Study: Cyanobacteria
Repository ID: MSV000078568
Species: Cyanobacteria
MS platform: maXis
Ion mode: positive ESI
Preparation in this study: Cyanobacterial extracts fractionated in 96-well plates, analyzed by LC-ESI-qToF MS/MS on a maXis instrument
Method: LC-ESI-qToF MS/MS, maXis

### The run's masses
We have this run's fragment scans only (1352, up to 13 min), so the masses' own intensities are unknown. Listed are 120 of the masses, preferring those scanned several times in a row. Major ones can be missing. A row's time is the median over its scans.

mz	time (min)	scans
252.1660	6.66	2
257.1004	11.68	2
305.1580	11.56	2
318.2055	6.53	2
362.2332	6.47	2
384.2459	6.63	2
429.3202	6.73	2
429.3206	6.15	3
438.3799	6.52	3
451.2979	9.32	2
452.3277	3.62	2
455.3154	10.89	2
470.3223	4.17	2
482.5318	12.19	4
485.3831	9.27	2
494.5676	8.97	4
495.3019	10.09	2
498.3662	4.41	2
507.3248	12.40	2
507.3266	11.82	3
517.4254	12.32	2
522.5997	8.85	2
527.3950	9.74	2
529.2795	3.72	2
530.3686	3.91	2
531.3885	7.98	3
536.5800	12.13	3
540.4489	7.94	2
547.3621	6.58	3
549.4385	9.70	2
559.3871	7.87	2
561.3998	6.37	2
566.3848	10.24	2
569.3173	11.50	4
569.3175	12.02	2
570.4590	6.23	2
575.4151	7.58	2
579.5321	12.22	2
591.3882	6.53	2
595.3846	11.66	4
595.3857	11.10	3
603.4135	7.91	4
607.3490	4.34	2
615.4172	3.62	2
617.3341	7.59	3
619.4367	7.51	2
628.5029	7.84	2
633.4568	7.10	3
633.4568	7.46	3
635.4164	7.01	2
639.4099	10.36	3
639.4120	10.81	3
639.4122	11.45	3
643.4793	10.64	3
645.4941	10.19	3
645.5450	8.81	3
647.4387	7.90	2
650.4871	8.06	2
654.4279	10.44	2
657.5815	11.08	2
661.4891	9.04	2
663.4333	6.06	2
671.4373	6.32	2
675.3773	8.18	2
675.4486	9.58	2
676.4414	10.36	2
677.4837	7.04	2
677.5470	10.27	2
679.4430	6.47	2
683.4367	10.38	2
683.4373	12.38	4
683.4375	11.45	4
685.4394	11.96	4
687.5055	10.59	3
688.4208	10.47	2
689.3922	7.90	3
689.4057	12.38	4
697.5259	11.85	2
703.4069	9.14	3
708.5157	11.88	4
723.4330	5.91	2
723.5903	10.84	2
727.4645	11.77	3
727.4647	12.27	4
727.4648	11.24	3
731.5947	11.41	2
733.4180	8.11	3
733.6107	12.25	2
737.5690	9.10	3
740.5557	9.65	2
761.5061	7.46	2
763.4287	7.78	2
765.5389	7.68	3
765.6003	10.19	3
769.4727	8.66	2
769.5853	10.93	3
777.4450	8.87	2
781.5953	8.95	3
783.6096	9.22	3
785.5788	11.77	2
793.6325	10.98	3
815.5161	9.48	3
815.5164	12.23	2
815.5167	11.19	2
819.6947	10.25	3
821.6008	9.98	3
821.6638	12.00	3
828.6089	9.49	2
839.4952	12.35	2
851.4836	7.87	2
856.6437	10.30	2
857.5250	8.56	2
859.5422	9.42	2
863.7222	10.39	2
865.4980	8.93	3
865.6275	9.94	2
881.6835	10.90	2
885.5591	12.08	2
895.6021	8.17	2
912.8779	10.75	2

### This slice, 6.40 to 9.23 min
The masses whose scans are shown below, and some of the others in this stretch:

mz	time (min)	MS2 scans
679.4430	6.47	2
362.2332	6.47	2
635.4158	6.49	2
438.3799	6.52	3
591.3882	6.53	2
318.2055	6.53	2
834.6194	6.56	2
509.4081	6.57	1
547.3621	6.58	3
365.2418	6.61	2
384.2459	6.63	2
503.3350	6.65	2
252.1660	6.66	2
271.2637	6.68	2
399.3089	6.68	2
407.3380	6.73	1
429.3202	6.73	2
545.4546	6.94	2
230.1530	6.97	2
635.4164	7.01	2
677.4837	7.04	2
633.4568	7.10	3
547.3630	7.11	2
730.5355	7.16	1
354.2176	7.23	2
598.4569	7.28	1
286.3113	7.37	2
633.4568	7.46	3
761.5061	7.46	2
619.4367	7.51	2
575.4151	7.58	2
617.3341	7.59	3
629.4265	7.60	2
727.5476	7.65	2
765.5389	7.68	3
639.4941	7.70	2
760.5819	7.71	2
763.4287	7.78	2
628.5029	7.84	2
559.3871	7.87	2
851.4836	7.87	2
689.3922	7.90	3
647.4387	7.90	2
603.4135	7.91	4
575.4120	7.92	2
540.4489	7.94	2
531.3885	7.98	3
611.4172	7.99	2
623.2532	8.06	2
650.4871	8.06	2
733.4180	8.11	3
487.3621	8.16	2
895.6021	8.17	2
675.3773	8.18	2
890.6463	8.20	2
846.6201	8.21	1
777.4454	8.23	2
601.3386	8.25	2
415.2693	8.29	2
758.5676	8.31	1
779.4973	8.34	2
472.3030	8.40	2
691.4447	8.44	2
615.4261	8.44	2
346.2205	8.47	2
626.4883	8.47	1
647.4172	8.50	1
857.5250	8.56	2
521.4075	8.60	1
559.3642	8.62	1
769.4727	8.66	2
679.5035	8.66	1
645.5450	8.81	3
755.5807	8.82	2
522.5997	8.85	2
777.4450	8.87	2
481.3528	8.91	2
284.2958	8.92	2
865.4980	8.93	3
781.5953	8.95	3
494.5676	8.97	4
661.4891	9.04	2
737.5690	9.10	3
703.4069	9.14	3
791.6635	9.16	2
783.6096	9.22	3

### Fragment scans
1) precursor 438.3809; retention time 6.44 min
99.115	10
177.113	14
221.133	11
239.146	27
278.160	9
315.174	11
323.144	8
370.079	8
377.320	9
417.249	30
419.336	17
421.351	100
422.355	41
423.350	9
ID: Ion formula probably C23H52NO6+. A better scan would help confirm this.

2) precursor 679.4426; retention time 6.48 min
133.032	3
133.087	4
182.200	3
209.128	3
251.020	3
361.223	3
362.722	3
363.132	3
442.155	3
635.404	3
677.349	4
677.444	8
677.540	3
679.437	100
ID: Ion formula probably C33H68KO11+. Another ion of the same compound would help confirm this.

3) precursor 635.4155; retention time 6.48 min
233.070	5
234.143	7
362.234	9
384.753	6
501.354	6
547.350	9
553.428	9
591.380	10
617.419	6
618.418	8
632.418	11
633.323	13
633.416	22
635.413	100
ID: Composition C31H64KO10+; not identified further. Another ion of the same compound would help confirm this.

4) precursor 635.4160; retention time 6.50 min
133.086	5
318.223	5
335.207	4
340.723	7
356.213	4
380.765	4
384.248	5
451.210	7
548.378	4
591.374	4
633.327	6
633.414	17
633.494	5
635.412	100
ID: Composition C31H64KO10+; not identified further. Another ion of the same compound would help confirm this.

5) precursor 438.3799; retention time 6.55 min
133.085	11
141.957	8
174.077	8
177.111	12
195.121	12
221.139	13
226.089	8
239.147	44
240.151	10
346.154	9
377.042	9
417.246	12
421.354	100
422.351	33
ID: Composition C23H52NO6+; not identified further. Likely class: Organooxygen compounds. A better scan would help confirm this.
Peaks:
195.121 C8H19O5+
239.147 C10H23O6+
421.354 C23H49O6+
422.351 C22H48NO6+

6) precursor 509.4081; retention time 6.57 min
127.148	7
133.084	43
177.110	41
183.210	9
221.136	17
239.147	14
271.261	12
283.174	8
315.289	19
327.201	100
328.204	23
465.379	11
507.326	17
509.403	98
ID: Ion C27H57O8+, likely [M+H]+ of C27H56O8; structure open.
Chance of each structure for C27H56O8 [M+H]+:
CCCCC(CCCC)(CCCC)OCCOCCOCCOCCOCCOCCOCCO: 0.10
CCCCCCCCCCCC(C)OCCOCCOCCOCCOCCOCCOCCO (in silico): 0.08
CCCCCCCC(CCCCC)OCCOCCOCCOCCOCCOCCOCCO: 0.06
none of these: 0.76
Peaks:
127.148 C9H19+
183.210 C13H27+
239.147 C10H23O6+
271.261 C17H35O2+
283.174 C12H27O7+
315.289 C19H39O3+
327.201 C14H31O8+
465.379 C25H53O7+
509.403 C27H57O8+ precursor

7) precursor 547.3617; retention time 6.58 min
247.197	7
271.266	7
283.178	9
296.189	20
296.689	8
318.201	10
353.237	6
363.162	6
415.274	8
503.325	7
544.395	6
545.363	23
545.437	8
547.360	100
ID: Appears at about the same time as scan 6, and the two masses fit one molecule, C27H56O8, as [M+H]+ there and [M+K]+ here. That would make the ion C27H56KO8+.

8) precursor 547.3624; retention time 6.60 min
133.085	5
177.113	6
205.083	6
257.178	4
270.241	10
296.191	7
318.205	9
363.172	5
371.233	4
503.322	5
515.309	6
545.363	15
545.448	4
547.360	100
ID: Comes out with scan 6, and the two masses fit one molecule, C27H56O8, as [M+H]+ there and [M+K]+ here. That would make the ion C27H56KO8+.

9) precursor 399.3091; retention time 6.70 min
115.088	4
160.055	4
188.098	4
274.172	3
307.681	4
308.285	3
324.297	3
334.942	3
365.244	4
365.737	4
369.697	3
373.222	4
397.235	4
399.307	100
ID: Ion formula probably C21H44NaO5+. Another ion of the same compound would help confirm this.

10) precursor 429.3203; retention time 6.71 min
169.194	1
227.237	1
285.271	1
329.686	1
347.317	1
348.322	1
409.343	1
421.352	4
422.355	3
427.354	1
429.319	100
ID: Ion formula probably C22H46NaO6+. Another ion of the same compound would help confirm this.

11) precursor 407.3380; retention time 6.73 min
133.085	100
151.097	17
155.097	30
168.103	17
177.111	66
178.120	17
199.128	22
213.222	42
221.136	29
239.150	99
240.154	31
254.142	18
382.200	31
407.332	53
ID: [M+H]+ of C22H46O6; a weak lead is Laureth-5, CCCCCCCCCCCCOCCOCCOCCOCCOCCO or something close to it.

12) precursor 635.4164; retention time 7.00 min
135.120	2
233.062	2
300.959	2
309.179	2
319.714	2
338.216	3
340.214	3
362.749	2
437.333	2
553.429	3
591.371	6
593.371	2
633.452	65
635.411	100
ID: Ion formula probably C31H64KO10+. Another ion of the same compound would help confirm this.

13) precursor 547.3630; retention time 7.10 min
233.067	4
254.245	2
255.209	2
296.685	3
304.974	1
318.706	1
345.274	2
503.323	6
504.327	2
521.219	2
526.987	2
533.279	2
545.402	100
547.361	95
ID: Ion formula probably C27H56KO8+. Another ion of the same compound would help confirm this.

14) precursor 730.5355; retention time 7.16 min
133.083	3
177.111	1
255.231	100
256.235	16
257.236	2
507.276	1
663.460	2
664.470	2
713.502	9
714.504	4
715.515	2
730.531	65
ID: Likely CCCCCCCCCCCCCC(=O)OCCOCCOCCOCCOCCOCCOCCOCCOCCOCCOCCO or a close isomer (C36H72O13, [M+NH4]+). Likely class: Fatty Acyls.
Peaks:
255.231 C16H31O2+
713.502 C36H73O13+
730.531 C36H76NO13+ precursor

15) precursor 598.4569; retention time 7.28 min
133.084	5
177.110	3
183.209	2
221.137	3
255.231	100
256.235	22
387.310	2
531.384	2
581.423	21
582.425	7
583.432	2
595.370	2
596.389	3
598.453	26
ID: Likely CCCCCCCCCCCCCC(=O)OCCOCCOCCOCCOCCOCCOCCOCCO or a close isomer (C30H60O10, [M+NH4]+). Likely class: Fatty Acyls.
Peaks:
133.084 C6H13O3+
255.231 C16H31O2+
581.423 C30H61O10+
598.453 C30H64NO10+ precursor

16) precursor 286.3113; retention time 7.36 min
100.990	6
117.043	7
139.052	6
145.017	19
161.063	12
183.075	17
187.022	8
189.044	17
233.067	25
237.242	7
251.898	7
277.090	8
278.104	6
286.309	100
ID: Ion formula probably C18H40NO+. A better scan would help confirm this.

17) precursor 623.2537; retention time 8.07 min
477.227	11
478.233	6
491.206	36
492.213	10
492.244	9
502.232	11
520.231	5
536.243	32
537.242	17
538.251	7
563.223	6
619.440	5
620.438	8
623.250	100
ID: Ion formula probably C35H35N4O7+.
Chance of each structure for C35H34N4O7 [M+H]+:
C=CC1=C(C)C2=NC1=CC1=NC(=CC3=NC4=C(C5=NC(=C2)C(C)C5CCC(=O)O)C(O)(C(=O)OC)OC(=O)C4=C3C)C(CC)=C1C (in silico): 0.12
none of these: 0.88
Peaks:
537.242 C33H33N2O5+
563.223 C33H31N4O5+
623.250 C35H35N4O7+ precursor

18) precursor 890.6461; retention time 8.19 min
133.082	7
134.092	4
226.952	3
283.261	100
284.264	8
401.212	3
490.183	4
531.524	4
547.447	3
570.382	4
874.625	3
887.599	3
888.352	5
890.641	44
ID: [M+NH4]+ of C48H89O11P; a weak lead is CCCCC=CCCCCCCCC(=O)OC(CO)COP(=O)(O)OCC(COC(=O)CCCCCCCCCCCCC)OC(=O)CCCCCCCC=CCCCC or something close to it.
Peaks:
283.261 C18H35O2+
890.641 C48H93NO11P+ precursor

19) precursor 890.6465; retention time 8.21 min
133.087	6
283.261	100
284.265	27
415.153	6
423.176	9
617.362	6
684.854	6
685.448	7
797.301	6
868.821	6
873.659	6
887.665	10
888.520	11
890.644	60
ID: [M+NH4]+ of C48H89O11P; a weak lead is CCCCC=CCCCCCCCC(=O)OC(CO)COP(=O)(O)OCC(COC(=O)CCCCCCCCCCCCC)OC(=O)CCCCCCCC=CCCCC or something close to it.
Peaks:
283.261 C18H35O2+
890.644 C48H93NO11P+ precursor

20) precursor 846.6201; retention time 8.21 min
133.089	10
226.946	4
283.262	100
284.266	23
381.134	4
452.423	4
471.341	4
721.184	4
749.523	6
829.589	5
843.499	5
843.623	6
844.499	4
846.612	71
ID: Ion formula probably C46H89NO10P+.
Peaks:
283.262 C18H35O2+
829.589 C46H86O10P+

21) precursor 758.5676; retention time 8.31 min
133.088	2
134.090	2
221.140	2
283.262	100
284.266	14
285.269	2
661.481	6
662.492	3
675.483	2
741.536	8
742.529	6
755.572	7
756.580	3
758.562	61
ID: [M+NH4]+ of C38H76O13; a weak lead is CCCCCCCCCCCCCCCC(=O)OCCOCCOCCOCCOCCOCCOCCOCCOCCOCCOCCO or something close to it.
Peaks:
283.262 C18H35O2+
661.481 C36H69O10+
741.536 C38H77O13+
742.529 C37H76NO13+
758.562 C38H80NO13+ precursor

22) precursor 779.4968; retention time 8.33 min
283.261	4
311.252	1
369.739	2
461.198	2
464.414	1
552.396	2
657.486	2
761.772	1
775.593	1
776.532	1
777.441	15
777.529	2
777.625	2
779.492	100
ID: Appears at about the same time as scan 21, and together they fit one molecule, C38H76O13, as [M+NH4]+ there and [M+K]+ here. The ion is then C38H76KO13+.

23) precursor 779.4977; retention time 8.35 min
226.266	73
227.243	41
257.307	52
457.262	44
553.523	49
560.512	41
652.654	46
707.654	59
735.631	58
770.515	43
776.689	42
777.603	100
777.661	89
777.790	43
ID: Appears at about the same time as scan 21, and together they fit one molecule, C38H76O13, as [M+NH4]+ there and [M+K]+ here. That would make the ion C38H76KO13+.

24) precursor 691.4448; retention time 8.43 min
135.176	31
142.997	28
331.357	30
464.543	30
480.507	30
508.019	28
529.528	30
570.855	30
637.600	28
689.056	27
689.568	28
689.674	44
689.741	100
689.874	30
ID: Ion formula probably C34H68KO11+. Another ion of the same compound would help confirm this.

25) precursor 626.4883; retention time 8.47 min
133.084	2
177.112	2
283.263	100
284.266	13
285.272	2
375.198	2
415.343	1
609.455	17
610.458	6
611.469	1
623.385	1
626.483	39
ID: [M+NH4]+ of C32H64O10; a weak lead is CCCCCCCCCCCCCCCC(=O)OCCOCCOCCOCCOCCOCCOCCOCCO or something close to it. Likely class: Fatty Acyls.
Peaks:
283.263 C18H35O2+
609.455 C32H65O10+
626.483 C32H68NO10+ precursor

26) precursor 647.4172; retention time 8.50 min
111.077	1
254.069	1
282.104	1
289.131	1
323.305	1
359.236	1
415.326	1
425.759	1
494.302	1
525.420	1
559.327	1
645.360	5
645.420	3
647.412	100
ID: Comes out with scan 25, and together they fit one molecule, C32H64O10, as [M+NH4]+ there and [M+K]+ here. The ion is then C32H64KO10+.

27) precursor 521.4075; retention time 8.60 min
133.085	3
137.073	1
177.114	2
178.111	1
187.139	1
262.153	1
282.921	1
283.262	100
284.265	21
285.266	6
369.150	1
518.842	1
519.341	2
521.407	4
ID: [M+H]+ of C28H56O8; a weak lead is CCCCCCCCCCCCCCCC(=O)OCCOCCOCCOCCOCCOCCO or something close to it. Likely class: Fatty Acyls.
Peaks:
283.262 C18H35O2+
521.407 C28H57O8+ precursor

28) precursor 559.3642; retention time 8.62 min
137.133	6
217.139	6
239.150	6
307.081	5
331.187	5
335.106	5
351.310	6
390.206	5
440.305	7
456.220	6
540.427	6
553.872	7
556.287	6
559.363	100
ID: Elutes with scan 27, and together they fit one molecule, C28H56O8, as [M+H]+ there and [M+K]+ here. So this ion is probably C28H56KO8+.

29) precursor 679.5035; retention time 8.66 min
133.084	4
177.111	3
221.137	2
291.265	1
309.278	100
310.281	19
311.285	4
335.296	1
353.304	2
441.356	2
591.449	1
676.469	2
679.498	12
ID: [M+H]+ of C36H70O11; a weak lead is CCCCCCCCC=CCCCCCCCC(=O)OCCOCCOCCOCCOCCOCCOCCOCCOCCO or something close to it.
Peaks:
133.084 C6H13O3+
309.278 C20H37O2+
679.498 C36H71O11+ precursor

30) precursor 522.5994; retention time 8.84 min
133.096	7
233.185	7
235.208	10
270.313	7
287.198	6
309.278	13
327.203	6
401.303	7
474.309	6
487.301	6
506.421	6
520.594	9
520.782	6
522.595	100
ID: Ion formula probably C36H76N+. A better scan would help confirm this.

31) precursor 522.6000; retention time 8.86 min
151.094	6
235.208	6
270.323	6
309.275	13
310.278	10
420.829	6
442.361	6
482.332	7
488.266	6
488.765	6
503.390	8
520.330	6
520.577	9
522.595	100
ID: Ion formula probably C36H76N+. A better scan would help confirm this.

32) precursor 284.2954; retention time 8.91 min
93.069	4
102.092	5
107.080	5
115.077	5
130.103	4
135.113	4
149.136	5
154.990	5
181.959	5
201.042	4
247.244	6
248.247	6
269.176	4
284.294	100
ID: Ion formula probably C18H38NO+.

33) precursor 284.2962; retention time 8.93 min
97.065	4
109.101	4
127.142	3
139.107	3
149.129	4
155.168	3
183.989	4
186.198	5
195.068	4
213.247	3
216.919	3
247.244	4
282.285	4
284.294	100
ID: Ion formula probably C18H38NO+. A better scan would help confirm this.

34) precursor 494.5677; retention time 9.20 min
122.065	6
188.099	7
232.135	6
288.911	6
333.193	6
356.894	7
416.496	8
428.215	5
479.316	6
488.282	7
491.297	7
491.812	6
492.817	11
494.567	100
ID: Ion formula probably C34H72N+. A better scan would help confirm this.

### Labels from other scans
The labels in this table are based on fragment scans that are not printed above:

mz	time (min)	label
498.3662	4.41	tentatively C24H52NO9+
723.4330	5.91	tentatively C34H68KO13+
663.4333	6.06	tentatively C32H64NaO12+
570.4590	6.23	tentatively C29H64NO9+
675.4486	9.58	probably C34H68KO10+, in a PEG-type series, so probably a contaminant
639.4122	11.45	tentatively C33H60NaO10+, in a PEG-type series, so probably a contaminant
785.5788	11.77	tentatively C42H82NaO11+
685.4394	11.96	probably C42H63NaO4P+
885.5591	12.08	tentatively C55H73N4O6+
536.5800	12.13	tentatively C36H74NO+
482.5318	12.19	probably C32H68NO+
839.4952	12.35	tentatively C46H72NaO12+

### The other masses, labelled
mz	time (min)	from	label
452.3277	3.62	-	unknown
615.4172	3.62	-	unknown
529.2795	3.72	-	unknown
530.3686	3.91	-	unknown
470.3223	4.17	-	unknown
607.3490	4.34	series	likely a PEG-type polymer or detergent, one of a series 44.026 Da apart in neutral mass
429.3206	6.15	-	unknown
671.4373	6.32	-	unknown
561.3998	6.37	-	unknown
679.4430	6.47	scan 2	tentatively C33H68KO11+, in a PEG-type series, so probably a contaminant
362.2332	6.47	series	likely a PEG-type polymer or detergent, one of a series 44.026 Da apart in neutral mass
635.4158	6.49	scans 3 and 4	probably C31H64KO10+, in a PEG-type series, so probably a contaminant
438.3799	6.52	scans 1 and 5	tentatively C23H52NO6+
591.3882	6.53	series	likely a PEG-type polymer or detergent, one of a series 44.026 Da apart in neutral mass
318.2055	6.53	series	likely a PEG-type polymer or detergent, one of a series 44.026 Da apart in neutral mass
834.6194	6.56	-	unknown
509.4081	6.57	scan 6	probably C27H56O8 [M+H]+
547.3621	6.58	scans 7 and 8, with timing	probably [M+K]+ of the molecule that gives 509.4081 (C27H56O8)
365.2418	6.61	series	likely a PEG-type polymer or detergent, one of a series 44.026 Da apart in neutral mass
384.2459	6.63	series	likely a PEG-type polymer or detergent, one of a series 44.026 Da apart in neutral mass
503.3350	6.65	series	likely a PEG-type polymer or detergent, one of a series 44.026 Da apart in neutral mass
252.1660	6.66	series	likely a PEG-type polymer or detergent, one of a series 44.026 Da apart in neutral mass
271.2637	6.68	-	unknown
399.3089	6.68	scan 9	tentatively C21H44NaO5+
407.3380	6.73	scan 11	tentatively Laureth-5 or an isomer, C22H46O6 [M+H]+, usually a lab contaminant
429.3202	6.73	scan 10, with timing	probably [M+Na]+ of the molecule that gives 407.3380 (tentatively Laureth-5 or an isomer), usually a lab contaminant
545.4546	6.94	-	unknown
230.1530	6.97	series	likely a PEG-type polymer or detergent, one of a series 44.026 Da apart in neutral mass
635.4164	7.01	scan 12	tentatively C31H64KO10+, in a PEG-type series, so probably a contaminant
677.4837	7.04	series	likely a PEG-type polymer or detergent, one of a series 44.026 Da apart in neutral mass
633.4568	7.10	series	likely a PEG-type polymer or detergent, one of a series 44.026 Da apart in neutral mass
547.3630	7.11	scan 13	tentatively C27H56KO8+, in a PEG-type series, so probably a contaminant
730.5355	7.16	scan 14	likely CCCCCCCCCCCCCC(=O)OCCOCCOCCOCCOCCOCCOCCOCCOCCOCCOCCO or an isomer, C36H72O13 [M+NH4]+, usually a lab contaminant
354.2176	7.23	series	likely a PEG-type polymer or detergent, one of a series 44.026 Da apart in neutral mass
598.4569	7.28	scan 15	likely CCCCCCCCCCCCCC(=O)OCCOCCOCCOCCOCCOCCOCCOCCO or an isomer, C30H60O10 [M+NH4]+, usually a lab contaminant
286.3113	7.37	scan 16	tentatively C18H40NO+
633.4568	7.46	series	likely a PEG-type polymer or detergent, one of a series 44.026 Da apart in neutral mass
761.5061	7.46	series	likely a PEG-type polymer or detergent, one of a series 44.026 Da apart in neutral mass
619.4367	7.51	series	likely a PEG-type polymer or detergent, one of a series 44.026 Da apart in neutral mass
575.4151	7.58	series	likely a PEG-type polymer or detergent, one of a series 44.026 Da apart in neutral mass
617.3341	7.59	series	likely a PEG-type polymer or detergent, one of a series 44.026 Da apart in neutral mass
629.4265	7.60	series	likely a PEG-type polymer or detergent, one of a series 44.026 Da apart in neutral mass
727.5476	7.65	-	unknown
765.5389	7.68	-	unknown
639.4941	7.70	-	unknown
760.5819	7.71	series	likely a PEG-type polymer or detergent, one of a series 44.026 Da apart in neutral mass
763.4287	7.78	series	likely a PEG-type polymer or detergent, one of a series 44.026 Da apart in neutral mass
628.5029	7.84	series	likely a PEG-type polymer or detergent, one of a series 44.026 Da apart in neutral mass
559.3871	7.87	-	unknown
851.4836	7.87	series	likely a PEG-type polymer or detergent, one of a series 44.026 Da apart in neutral mass
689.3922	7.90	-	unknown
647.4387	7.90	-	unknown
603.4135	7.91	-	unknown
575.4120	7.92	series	likely a PEG-type polymer or detergent, one of a series 44.026 Da apart in neutral mass
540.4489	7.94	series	likely a PEG-type polymer or detergent, one of a series 44.026 Da apart in neutral mass
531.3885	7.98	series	likely a PEG-type polymer or detergent, one of a series 44.026 Da apart in neutral mass
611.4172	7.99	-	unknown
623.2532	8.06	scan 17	tentatively C35H35N4O7+
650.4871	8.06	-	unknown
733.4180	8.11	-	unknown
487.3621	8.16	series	likely a PEG-type polymer or detergent, one of a series 44.026 Da apart in neutral mass
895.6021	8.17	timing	probably [M+Na]+ of the molecule that gives 890.6463 (C48H89O11P)
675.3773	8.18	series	likely a PEG-type polymer or detergent, one of a series 44.026 Da apart in neutral mass
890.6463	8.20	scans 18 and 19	tentatively CCCCC=CCCCCCCCC(=O)OC(CO)COP(=O)(O)OCC(COC(=O)CCCCCCCCCCCCC)OC(=O)CCCCCCCC=CCCCC or an isomer, C48H89O11P [M+NH4]+
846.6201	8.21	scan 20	tentatively C46H89NO10P+
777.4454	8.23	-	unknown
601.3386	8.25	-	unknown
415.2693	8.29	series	likely a PEG-type polymer or detergent, one of a series 44.026 Da apart in neutral mass
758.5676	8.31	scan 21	tentatively CCCCCCCCCCCCCCCC(=O)OCCOCCOCCOCCOCCOCCOCCOCCOCCOCCOCCO or an isomer, C38H76O13 [M+NH4]+, usually a lab contaminant
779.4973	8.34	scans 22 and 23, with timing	probably [M+K]+ of the molecule that gives 758.5676 (C38H76O13), usually a lab contaminant
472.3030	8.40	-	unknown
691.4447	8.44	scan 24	tentatively C34H68KO11+
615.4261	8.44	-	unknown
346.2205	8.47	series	likely a PEG-type polymer or detergent, one of a series 44.026 Da apart in neutral mass
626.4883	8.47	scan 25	tentatively CCCCCCCCCCCCCCCC(=O)OCCOCCOCCOCCOCCOCCOCCOCCO or an isomer, C32H64O10 [M+NH4]+, usually a lab contaminant
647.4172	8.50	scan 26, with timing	probably [M+K]+ of the molecule that gives 626.4883 (C32H64O10), usually a lab contaminant
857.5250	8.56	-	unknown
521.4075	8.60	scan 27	tentatively CCCCCCCCCCCCCCCC(=O)OCCOCCOCCOCCOCCOCCO or an isomer, C28H56O8 [M+H]+, usually a lab contaminant
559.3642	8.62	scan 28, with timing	probably [M+K]+ of the molecule that gives 521.4075 (tentatively CCCCCCCCCCCCCCCC(=O)OCCOCCOCCOCCOCCOCCO or an isomer), usually a lab contaminant
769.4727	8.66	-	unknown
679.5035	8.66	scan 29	tentatively CCCCCCCCC=CCCCCCCCC(=O)OCCOCCOCCOCCOCCOCCOCCOCCOCCO or an isomer, C36H70O11 [M+H]+, usually a lab contaminant
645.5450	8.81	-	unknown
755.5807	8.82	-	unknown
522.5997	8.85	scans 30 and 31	tentatively C36H76N+
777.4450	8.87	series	likely a PEG-type polymer or detergent, one of a series 44.026 Da apart in neutral mass
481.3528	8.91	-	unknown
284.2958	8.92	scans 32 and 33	tentatively C18H38NO+
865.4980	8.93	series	likely a PEG-type polymer or detergent, one of a series 44.026 Da apart in neutral mass
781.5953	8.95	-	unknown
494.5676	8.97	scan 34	tentatively C34H72N+
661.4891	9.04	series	likely a PEG-type polymer or detergent, one of a series 44.026 Da apart in neutral mass
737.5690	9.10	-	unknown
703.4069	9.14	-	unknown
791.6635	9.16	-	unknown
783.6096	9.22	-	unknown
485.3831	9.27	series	likely a PEG-type polymer or detergent, one of a series 44.026 Da apart in neutral mass
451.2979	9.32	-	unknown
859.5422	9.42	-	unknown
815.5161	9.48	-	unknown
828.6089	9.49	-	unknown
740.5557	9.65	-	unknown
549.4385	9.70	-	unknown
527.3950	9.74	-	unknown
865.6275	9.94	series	likely a PEG-type polymer or detergent, one of a series 44.026 Da apart in neutral mass
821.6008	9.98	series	likely a PEG-type polymer or detergent, one of a series 44.026 Da apart in neutral mass
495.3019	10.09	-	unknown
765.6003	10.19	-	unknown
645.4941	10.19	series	likely a PEG-type polymer or detergent, one of a series 44.026 Da apart in neutral mass
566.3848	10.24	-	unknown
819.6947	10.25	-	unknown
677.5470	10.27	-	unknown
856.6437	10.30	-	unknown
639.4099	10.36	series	likely a PEG-type polymer or detergent, one of a series 44.026 Da apart in neutral mass
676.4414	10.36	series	likely a PEG-type polymer or detergent, one of a series 44.026 Da apart in neutral mass
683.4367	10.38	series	likely a PEG-type polymer or detergent, one of a series 44.026 Da apart in neutral mass
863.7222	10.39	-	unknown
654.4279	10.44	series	likely a PEG-type polymer or detergent, one of a series 44.026 Da apart in neutral mass
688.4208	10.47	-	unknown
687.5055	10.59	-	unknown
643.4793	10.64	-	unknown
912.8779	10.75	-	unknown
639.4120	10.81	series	likely a PEG-type polymer or detergent, one of a series 44.026 Da apart in neutral mass
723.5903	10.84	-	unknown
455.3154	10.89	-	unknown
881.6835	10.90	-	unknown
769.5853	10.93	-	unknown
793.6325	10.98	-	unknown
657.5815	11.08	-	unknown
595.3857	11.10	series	likely a PEG-type polymer or detergent, one of a series 44.026 Da apart in neutral mass
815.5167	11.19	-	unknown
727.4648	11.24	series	likely a PEG-type polymer or detergent, one of a series 44.026 Da apart in neutral mass
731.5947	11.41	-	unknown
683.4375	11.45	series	likely a PEG-type polymer or detergent, one of a series 44.026 Da apart in neutral mass
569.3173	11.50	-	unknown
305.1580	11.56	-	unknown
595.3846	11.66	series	likely a PEG-type polymer or detergent, one of a series 44.026 Da apart in neutral mass
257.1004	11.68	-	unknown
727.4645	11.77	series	likely a PEG-type polymer or detergent, one of a series 44.026 Da apart in neutral mass
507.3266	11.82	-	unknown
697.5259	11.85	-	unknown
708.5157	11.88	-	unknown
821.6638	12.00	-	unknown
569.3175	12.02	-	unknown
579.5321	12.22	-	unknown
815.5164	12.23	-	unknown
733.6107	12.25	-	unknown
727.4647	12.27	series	likely a PEG-type polymer or detergent, one of a series 44.026 Da apart in neutral mass
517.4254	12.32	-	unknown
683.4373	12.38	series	likely a PEG-type polymer or detergent, one of a series 44.026 Da apart in neutral mass
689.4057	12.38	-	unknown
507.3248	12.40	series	likely a PEG-type polymer or detergent, one of a series 44.026 Da apart in neutral mass

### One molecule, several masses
- At 6.57 min, 2 masses probably come from one molecule, C27H56O8: 509.4081 [M+H]+ and 547.3621 [M+K]+.
- At 6.73 min, 2 masses probably come from one molecule, tentatively Laureth-5 or an isomer (C22H46O6), usually a lab contaminant: 407.3380 [M+H]+ and 429.3202 [M+Na]+.
- At 8.20 min, 2 masses probably come from one molecule, tentatively CCCCC=CCCCCCCCC(=O)OC(CO)COP(=O)(O)OCC(COC(=O)CCCCCCCCCCCCC)OC(=O)CCCCCCCC=CCCCC or an isomer (C48H89O11P): 890.6463 [M+NH4]+ and 895.6021 [M+Na]+.
- At 8.31 min, 2 masses probably come from one molecule, tentatively CCCCCCCCCCCCCCCC(=O)OCCOCCOCCOCCOCCOCCOCCOCCOCCOCCOCCO or an isomer (C38H76O13), usually a lab contaminant: 758.5676 [M+NH4]+ and 779.4973 [M+K]+.
- At 8.47 min, 2 masses probably come from one molecule, tentatively CCCCCCCCCCCCCCCC(=O)OCCOCCOCCOCCOCCOCCOCCOCCO or an isomer (C32H64O10), usually a lab contaminant: 626.4883 [M+NH4]+ and 647.4172 [M+K]+.
- At 8.60 min, 2 masses probably come from one molecule, tentatively CCCCCCCCCCCCCCCC(=O)OCCOCCOCCOCCOCCOCCO or an isomer (C28H56O8), usually a lab contaminant: 521.4075 [M+H]+ and 559.3642 [M+K]+.